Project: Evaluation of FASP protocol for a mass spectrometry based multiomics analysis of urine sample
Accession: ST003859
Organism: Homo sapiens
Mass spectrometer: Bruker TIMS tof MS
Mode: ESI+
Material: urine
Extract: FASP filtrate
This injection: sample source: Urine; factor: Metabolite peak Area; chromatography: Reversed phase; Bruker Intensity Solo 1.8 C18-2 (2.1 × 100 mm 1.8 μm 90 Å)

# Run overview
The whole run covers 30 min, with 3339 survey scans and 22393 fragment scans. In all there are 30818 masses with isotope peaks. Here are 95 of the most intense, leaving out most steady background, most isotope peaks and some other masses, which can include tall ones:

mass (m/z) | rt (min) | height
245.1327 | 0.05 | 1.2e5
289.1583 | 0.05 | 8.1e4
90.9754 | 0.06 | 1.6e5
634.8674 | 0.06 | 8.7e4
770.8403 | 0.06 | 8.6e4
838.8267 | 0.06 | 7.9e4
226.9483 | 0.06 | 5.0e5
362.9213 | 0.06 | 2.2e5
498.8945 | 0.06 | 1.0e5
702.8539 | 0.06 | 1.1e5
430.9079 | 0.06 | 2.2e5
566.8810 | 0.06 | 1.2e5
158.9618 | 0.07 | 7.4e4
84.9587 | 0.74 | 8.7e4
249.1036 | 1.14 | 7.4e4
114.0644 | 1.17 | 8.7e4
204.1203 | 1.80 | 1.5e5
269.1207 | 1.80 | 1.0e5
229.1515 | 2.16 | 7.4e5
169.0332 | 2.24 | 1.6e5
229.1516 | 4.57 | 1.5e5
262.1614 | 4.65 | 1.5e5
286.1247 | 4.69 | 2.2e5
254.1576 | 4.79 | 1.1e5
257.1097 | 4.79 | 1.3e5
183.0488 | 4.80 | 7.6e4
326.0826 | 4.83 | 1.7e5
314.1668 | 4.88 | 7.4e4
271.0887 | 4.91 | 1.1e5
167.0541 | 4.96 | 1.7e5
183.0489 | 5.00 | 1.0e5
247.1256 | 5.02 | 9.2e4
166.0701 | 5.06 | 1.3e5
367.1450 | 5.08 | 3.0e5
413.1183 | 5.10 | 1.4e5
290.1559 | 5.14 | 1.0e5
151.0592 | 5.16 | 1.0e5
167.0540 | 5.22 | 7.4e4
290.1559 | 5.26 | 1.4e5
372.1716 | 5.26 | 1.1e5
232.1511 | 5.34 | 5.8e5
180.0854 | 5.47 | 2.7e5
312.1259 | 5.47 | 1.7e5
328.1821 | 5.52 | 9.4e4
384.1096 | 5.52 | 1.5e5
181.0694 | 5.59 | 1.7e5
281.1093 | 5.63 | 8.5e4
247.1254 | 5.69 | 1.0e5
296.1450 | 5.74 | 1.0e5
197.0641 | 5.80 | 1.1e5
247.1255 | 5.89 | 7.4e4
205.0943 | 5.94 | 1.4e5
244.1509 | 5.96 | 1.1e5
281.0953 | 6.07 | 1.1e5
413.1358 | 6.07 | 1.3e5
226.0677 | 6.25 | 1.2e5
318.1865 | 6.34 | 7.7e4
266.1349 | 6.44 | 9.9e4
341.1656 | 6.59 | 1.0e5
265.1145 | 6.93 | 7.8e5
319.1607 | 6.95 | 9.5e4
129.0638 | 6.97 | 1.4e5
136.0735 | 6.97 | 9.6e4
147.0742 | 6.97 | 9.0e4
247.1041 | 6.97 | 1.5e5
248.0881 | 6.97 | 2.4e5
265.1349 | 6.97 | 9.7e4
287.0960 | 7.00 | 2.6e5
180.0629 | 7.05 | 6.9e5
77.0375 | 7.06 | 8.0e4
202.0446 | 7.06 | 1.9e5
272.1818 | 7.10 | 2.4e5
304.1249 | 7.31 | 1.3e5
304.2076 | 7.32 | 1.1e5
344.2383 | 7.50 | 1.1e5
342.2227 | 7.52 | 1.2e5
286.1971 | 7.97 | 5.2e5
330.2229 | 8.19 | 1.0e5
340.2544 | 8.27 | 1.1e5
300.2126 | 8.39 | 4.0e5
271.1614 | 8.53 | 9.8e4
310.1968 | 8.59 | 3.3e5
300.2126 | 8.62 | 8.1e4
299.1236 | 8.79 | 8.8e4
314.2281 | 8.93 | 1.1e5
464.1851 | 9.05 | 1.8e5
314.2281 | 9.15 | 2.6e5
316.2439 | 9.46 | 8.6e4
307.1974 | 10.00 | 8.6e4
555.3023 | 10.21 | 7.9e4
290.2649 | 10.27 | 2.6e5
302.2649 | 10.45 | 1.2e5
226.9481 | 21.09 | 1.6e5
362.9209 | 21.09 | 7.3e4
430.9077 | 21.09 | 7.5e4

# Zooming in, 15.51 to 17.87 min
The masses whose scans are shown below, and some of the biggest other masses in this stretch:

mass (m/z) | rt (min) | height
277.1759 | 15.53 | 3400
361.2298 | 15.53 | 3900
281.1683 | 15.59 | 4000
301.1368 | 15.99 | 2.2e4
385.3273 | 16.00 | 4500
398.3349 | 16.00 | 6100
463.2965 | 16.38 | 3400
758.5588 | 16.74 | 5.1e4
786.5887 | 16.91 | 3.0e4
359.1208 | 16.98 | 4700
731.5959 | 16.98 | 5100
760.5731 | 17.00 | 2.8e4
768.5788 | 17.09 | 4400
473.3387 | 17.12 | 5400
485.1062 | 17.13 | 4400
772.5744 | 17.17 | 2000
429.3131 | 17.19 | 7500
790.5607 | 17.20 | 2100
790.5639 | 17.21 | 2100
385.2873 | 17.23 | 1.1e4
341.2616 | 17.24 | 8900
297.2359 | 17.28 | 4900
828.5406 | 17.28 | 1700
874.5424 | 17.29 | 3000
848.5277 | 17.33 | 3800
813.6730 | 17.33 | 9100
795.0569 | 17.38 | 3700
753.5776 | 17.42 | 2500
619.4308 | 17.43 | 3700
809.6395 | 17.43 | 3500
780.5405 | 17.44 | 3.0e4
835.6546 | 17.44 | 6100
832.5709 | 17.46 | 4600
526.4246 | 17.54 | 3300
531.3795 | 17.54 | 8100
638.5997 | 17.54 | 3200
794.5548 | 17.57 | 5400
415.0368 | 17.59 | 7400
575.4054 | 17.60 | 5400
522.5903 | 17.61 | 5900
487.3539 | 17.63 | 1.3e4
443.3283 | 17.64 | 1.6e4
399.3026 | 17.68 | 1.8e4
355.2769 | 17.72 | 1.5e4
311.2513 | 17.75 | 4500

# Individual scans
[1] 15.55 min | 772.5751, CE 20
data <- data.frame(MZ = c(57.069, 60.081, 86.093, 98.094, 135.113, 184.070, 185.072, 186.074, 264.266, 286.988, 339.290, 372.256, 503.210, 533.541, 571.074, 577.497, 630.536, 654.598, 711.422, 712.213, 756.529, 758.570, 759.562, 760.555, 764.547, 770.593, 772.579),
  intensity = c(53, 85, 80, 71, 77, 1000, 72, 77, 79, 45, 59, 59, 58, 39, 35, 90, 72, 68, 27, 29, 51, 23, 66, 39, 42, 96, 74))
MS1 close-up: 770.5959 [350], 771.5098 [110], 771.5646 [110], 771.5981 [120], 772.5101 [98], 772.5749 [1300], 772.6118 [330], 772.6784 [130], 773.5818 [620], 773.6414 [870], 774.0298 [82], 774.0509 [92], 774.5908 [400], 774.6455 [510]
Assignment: Ion formula probably C43H83NO8P+. (p = 0.75).
Assigned peaks: 57.069 C4H9+; 60.081 C3H10N+; 98.094 C6H12N+; 264.266 C18H34N+; 339.290 C21H39O3+; 772.579 C43H83NO8P+ precursor

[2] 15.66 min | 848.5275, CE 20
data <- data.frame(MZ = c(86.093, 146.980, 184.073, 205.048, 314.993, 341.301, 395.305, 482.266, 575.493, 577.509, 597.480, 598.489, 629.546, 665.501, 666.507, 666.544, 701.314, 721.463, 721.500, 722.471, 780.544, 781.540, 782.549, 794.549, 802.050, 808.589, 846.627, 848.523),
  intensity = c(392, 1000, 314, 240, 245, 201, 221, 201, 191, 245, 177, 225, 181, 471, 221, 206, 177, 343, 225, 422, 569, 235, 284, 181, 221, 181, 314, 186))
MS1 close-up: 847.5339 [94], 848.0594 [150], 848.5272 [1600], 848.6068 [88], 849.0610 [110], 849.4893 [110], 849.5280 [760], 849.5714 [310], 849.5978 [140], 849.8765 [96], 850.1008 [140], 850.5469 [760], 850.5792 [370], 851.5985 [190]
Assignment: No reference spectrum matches. Formula: undetermined.

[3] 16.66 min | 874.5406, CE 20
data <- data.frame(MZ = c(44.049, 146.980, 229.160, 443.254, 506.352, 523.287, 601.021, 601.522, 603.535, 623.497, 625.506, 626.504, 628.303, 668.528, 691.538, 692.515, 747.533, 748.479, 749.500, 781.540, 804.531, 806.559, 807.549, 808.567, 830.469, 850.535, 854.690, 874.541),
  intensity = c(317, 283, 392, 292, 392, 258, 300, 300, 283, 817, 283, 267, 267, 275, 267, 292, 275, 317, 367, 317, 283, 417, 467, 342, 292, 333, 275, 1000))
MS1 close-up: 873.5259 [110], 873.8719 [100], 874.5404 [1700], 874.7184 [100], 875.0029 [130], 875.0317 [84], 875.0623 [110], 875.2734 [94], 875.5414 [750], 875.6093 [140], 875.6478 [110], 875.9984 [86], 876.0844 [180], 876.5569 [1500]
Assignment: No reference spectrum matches. Formula: undetermined. By mass alone: 44.049 C2H6N+.

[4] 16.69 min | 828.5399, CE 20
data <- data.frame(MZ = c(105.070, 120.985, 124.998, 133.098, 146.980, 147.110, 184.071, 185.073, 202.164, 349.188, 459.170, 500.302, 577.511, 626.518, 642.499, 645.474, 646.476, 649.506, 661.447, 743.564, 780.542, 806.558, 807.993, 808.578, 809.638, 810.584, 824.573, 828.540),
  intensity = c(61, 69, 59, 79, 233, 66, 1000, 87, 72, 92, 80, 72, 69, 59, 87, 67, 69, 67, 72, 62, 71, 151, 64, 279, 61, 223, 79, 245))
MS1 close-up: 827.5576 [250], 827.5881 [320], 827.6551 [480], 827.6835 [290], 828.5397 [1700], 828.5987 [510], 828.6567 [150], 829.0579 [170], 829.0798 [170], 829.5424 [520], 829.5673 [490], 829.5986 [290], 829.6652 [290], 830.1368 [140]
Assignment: Ion C48H79NO8P+, likely [M+H]+ of C48H78NO8P; structure open. (p = 0.79) Likely class: Glycerophospholipids. This scan alone may not settle the call. The spectrum may be mixed.
Assigned peaks: 105.070 C8H9+; 124.998 C2H6O4P+; 184.071 C5H15NO4P+; 349.188 C20H30O3P+; 828.540 C48H79NO8P+ precursor

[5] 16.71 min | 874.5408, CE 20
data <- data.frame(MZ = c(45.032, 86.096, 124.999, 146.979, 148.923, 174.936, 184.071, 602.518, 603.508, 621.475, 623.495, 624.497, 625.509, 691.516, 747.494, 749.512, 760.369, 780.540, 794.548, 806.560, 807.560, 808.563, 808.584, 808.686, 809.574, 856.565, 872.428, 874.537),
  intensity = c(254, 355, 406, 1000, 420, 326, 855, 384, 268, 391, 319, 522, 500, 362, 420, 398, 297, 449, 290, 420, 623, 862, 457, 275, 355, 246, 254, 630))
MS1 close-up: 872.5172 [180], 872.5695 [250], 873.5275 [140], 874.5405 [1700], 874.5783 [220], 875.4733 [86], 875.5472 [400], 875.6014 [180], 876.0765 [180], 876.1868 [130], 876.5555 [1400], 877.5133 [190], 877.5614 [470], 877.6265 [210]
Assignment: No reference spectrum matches. Formula: undetermined. By mass alone: 86.096 C5H12N+, 45.032 C2H5O+.

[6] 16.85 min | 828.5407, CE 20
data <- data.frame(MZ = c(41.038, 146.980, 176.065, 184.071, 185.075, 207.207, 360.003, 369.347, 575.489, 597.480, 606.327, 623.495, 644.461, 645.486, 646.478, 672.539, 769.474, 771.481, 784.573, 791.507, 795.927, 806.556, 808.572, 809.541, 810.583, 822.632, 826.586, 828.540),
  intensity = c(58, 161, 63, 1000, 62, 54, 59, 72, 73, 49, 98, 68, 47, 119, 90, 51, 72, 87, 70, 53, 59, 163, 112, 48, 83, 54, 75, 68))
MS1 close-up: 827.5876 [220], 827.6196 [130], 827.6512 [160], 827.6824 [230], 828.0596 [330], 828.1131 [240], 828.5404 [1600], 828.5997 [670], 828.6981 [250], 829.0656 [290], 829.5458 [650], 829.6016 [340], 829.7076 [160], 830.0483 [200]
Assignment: Ion formula probably C46H80NNaO8P+. This ion alone may not settle the call. (p = 0.85) The spectrum may be mixed.
Assigned peaks: 41.038 C3H5+; 146.980 C2H5NaO4P+; 176.065 C8H11NNaO2+; 769.474 C43H71NaO8P+ loss of C3H9N; 771.481 C43H73NaO8P+ loss of C3H7N; 828.540 C46H80NNaO8P+ precursor

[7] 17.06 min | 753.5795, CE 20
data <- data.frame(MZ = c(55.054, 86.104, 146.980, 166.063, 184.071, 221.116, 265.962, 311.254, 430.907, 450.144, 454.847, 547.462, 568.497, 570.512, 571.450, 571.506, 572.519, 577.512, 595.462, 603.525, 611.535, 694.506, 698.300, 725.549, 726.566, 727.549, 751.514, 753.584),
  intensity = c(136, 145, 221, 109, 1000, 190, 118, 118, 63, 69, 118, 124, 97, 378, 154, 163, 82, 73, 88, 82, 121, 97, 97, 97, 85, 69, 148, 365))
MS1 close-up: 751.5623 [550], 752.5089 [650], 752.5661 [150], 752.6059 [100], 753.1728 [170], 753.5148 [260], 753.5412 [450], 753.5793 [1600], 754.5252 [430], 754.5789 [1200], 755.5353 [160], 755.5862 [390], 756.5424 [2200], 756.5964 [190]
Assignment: The ion is C41H83N2NaO6P+. This ion alone may not settle the call. (p = 0.95).
Assigned peaks: 55.054 C4H7+; 694.506 C38H74NNaO6P+ loss of C3H9N; 725.549 C39H79N2NaO6P+ loss of C2H4; 726.566 C40H82NNaO6P+ loss of HCN; 753.584 C41H83N2NaO6P+ precursor

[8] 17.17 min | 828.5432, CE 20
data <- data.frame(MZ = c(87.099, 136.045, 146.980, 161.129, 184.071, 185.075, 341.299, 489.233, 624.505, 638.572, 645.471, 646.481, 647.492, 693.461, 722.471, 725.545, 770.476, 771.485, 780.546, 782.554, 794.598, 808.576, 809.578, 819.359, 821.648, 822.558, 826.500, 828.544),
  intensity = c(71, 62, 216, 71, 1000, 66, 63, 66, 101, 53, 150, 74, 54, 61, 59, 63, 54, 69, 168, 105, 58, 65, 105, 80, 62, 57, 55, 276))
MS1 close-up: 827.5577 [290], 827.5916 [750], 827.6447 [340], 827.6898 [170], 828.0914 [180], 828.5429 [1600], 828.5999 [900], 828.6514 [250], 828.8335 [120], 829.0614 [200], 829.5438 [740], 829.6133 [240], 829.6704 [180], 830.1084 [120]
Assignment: The ion is C46H80NNaO8P+. This ion alone may not settle the call. (p = 0.90).
Assigned peaks: 146.980 C2H5NaO4P+; 770.476 C42H70NNaO8P+ loss of C4H10; 771.485 C43H73NaO8P+ loss of C3H7N; 828.544 C46H80NNaO8P+ precursor

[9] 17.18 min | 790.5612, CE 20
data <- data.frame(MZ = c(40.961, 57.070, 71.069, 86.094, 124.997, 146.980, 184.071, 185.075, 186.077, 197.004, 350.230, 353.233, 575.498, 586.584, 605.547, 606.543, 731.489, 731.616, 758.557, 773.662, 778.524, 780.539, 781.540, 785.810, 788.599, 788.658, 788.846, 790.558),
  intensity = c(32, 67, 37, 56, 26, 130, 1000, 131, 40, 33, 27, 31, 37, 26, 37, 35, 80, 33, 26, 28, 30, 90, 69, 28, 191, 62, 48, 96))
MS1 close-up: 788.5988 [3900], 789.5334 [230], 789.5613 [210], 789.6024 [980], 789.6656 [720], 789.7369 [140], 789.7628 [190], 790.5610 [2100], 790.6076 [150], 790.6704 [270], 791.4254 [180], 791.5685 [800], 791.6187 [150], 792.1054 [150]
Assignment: Ion formula probably C42H81NO10P+. This scan alone may not settle the call. (p = 0.78).
Assigned peaks: 57.070 C4H9+; 184.071 C5H15NO4P+; 731.489 C39H72O10P+ loss of C3H9N; 790.558 C42H81NO10P+ precursor

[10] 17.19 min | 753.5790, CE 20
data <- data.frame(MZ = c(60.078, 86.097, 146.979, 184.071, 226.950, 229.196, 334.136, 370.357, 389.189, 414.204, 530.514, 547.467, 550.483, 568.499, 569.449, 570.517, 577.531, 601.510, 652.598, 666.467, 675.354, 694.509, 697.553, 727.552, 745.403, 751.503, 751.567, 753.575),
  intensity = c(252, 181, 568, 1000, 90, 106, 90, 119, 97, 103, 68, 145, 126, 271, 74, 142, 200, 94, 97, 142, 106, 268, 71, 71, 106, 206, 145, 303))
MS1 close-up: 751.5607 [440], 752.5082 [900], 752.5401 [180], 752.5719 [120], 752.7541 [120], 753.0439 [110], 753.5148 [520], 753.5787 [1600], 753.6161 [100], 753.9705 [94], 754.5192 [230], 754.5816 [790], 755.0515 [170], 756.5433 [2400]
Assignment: Ion formula probably C41H83N2NaO6P+. This ion alone may not settle the call. (p = 0.65).
Assigned peaks: 86.097 C5H12N+; 229.196 C17H25+; 694.509 C38H74NNaO6P+ loss of C3H9N

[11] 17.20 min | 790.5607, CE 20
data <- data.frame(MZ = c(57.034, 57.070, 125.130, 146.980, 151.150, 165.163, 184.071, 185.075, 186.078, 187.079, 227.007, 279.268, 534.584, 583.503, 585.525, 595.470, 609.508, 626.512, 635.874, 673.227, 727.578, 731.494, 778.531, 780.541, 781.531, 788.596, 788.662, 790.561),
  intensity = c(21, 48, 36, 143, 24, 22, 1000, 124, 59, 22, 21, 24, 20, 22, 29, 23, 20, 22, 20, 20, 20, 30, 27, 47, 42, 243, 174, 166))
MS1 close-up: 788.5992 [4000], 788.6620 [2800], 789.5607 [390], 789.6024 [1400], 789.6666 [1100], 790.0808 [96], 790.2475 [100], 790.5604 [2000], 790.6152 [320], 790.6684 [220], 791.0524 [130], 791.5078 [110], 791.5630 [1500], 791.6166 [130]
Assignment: Ion formula probably C42H81NO10P+. This scan alone may not settle the call. (p = 0.80).
Assigned peaks: 57.070 C4H9+; 184.071 C5H15NO4P+; 790.561 C42H81NO10P+ precursor

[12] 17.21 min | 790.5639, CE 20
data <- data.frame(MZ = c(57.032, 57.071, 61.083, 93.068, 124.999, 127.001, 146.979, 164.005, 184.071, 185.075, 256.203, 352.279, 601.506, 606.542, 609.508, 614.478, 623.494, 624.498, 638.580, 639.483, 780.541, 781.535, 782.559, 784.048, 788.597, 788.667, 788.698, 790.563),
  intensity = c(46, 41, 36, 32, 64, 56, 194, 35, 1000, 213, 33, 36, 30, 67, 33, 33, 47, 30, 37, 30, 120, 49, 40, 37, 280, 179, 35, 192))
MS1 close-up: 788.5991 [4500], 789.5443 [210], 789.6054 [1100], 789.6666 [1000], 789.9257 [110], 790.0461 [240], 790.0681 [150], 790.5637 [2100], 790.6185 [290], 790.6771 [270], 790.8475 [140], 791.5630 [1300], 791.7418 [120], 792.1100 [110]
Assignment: Ion formula probably C44H82NNaO7P+. This ion alone may not settle the call. (p = 0.82).
Assigned peaks: 57.032 C3H5O+; 57.071 C4H9+; 790.563 C44H82NNaO7P+ precursor

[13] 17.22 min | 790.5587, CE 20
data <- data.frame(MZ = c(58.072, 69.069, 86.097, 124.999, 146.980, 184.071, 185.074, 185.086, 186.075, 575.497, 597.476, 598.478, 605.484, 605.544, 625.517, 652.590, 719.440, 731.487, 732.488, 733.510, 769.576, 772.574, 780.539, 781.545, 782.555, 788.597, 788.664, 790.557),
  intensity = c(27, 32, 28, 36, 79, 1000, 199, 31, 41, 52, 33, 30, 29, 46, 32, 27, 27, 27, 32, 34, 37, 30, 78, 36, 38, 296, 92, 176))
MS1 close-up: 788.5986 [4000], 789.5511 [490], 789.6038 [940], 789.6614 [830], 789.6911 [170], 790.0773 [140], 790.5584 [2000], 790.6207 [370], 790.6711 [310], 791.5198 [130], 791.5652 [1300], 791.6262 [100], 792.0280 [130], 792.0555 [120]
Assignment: Ion formula probably C42H81NO10P+. This scan alone may not settle the call. (p = 0.80).
Assigned peaks: 184.071 C5H15NO4P+; 790.557 C42H81NO10P+ precursor

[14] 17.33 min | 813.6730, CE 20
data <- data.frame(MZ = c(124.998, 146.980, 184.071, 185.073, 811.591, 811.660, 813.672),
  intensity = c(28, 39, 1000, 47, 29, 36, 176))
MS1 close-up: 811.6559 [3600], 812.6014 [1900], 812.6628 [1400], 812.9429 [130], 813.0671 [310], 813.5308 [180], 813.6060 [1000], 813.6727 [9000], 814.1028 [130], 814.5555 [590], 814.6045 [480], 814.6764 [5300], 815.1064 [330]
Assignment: Lipid SM 42:2;O2 (C47H93N2O6P, [M+H]+); chains and positions are not fixed. (p = 0.91).
Assigned peaks: 184.071 C5H15NO4P+; 813.672 C47H94N2O6P+ precursor

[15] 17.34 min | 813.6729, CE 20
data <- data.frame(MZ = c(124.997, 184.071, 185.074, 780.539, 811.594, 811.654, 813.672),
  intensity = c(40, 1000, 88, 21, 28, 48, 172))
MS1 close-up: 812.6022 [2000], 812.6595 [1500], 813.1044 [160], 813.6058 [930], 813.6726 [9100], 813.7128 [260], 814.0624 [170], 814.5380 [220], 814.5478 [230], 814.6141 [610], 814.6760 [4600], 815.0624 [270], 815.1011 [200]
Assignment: Lipid SM 42:2;O2 (C47H93N2O6P, [M+H]+); chains and positions are not fixed. This scan alone may not settle the call. (p = 0.90).
Assigned peaks: 184.071 C5H15NO4P+; 813.672 C47H94N2O6P+ precursor

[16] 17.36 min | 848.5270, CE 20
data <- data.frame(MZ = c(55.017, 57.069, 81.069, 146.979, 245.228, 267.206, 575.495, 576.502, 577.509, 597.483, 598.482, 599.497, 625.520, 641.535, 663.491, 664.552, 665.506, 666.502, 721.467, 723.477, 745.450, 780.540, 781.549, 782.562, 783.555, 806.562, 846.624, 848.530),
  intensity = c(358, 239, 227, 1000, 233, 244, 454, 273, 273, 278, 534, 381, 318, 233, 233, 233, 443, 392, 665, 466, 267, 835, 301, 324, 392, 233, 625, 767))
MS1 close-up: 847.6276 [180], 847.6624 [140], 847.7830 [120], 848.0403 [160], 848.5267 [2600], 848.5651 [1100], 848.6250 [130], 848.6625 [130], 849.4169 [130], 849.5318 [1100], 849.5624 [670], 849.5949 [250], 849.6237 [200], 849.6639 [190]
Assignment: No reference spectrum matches. Formula: undetermined. By mass alone: 57.069 C4H9+, 55.017 C3H3O+.

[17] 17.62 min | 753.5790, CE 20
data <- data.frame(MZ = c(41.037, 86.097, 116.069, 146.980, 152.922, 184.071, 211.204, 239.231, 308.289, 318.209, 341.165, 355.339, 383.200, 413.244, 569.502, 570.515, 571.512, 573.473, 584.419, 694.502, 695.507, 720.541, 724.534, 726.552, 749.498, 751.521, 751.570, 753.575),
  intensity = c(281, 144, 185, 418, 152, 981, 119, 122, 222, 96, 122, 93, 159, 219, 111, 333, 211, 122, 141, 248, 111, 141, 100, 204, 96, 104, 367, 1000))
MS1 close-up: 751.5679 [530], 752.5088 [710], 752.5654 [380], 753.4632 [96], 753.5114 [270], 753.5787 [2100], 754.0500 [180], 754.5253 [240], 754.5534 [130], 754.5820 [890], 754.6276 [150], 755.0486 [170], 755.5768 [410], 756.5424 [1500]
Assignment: Ion formula probably C41H83N2NaO6P+. This ion alone may not settle the call. (p = 0.80).
Assigned peaks: 41.037 C3H5+; 86.097 C5H12N+; 116.069 C5H10NO2+; 211.204 C14H27O+; 308.289 C18H39NNaO+

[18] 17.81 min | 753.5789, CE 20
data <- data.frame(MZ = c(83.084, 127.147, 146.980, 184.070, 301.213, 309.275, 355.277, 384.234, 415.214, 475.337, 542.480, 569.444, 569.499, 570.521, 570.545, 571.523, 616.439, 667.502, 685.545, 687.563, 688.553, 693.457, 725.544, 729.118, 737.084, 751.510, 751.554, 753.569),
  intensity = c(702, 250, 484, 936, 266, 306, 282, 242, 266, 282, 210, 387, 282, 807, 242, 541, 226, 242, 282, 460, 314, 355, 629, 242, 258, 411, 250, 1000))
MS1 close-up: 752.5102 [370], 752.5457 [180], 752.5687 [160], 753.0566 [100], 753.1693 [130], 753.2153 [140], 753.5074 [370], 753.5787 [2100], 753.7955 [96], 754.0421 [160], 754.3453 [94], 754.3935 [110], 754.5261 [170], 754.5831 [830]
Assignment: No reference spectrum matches. Formula: undetermined. Precursor loses C2H4 to 725.544. By mass alone: 127.147 C9H19+, 83.084 C6H11+.

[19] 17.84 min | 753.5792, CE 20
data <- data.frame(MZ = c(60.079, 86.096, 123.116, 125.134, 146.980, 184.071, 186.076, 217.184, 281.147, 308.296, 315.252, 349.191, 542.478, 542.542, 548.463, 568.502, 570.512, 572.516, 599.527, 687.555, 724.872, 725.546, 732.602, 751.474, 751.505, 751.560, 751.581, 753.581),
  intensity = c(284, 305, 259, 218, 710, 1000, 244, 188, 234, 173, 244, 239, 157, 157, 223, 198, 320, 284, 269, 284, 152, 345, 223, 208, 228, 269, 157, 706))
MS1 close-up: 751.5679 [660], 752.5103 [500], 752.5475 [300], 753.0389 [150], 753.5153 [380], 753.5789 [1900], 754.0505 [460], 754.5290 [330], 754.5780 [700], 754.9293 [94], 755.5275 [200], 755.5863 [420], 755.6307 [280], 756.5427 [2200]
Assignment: Ion formula probably C41H83N2NaO6P+. This ion alone may not settle the call. (p = 0.59).
Assigned peaks: 60.079 C3H10N+; 86.096 C5H12N+; 123.116 C9H15+; 308.296 C20H38NO+; 725.546 C39H79N2NaO6P+ loss of C2H4; 753.581 C41H83N2NaO6P+ precursor

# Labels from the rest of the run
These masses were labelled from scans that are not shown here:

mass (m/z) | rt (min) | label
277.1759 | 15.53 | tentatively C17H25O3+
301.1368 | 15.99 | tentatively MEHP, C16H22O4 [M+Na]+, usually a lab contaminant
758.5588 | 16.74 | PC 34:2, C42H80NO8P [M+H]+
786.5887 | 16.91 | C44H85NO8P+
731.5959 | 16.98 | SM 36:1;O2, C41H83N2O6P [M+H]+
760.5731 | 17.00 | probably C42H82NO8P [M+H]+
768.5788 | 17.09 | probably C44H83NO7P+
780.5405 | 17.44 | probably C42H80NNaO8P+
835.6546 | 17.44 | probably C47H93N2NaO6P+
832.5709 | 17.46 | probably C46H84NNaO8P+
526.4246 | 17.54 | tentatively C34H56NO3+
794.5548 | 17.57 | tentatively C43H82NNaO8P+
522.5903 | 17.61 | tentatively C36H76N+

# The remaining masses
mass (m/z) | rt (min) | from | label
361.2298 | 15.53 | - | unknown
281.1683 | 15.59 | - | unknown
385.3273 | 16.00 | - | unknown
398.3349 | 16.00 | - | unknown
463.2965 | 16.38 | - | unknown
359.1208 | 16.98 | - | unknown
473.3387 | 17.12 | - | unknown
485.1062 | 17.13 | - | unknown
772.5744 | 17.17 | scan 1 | tentatively C43H83NO8P+
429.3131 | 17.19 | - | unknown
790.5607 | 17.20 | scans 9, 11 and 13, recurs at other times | tentatively C42H81NO10P+ (perhaps background, or a peak's tail)
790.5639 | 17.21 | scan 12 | tentatively C44H82NNaO7P+
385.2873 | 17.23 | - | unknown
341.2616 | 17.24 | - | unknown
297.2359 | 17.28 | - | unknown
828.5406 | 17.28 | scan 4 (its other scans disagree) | probably C48H78NO8P [M+H]+ (the spectrum may be mixed)
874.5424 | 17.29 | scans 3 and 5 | unknown
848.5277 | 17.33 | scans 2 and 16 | unknown
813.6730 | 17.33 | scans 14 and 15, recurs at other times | SM 42:2;O2, C47H93N2O6P [M+H]+ (perhaps background, or a peak's tail)
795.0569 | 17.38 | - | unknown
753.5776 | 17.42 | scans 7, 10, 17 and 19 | probably C41H83N2NaO6P+
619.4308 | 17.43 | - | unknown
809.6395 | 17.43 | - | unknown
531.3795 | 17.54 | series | probably an ethoxylated polymer, one of a series with steps of C2H4O
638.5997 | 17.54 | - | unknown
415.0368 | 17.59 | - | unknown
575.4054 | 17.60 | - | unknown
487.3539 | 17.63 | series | probably an ethoxylated polymer, one of a series with steps of C2H4O
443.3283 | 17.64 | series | probably an ethoxylated polymer, one of a series with steps of C2H4O
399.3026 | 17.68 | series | probably an ethoxylated polymer, one of a series with steps of C2H4O
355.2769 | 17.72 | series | probably an ethoxylated polymer, one of a series with steps of C2H4O
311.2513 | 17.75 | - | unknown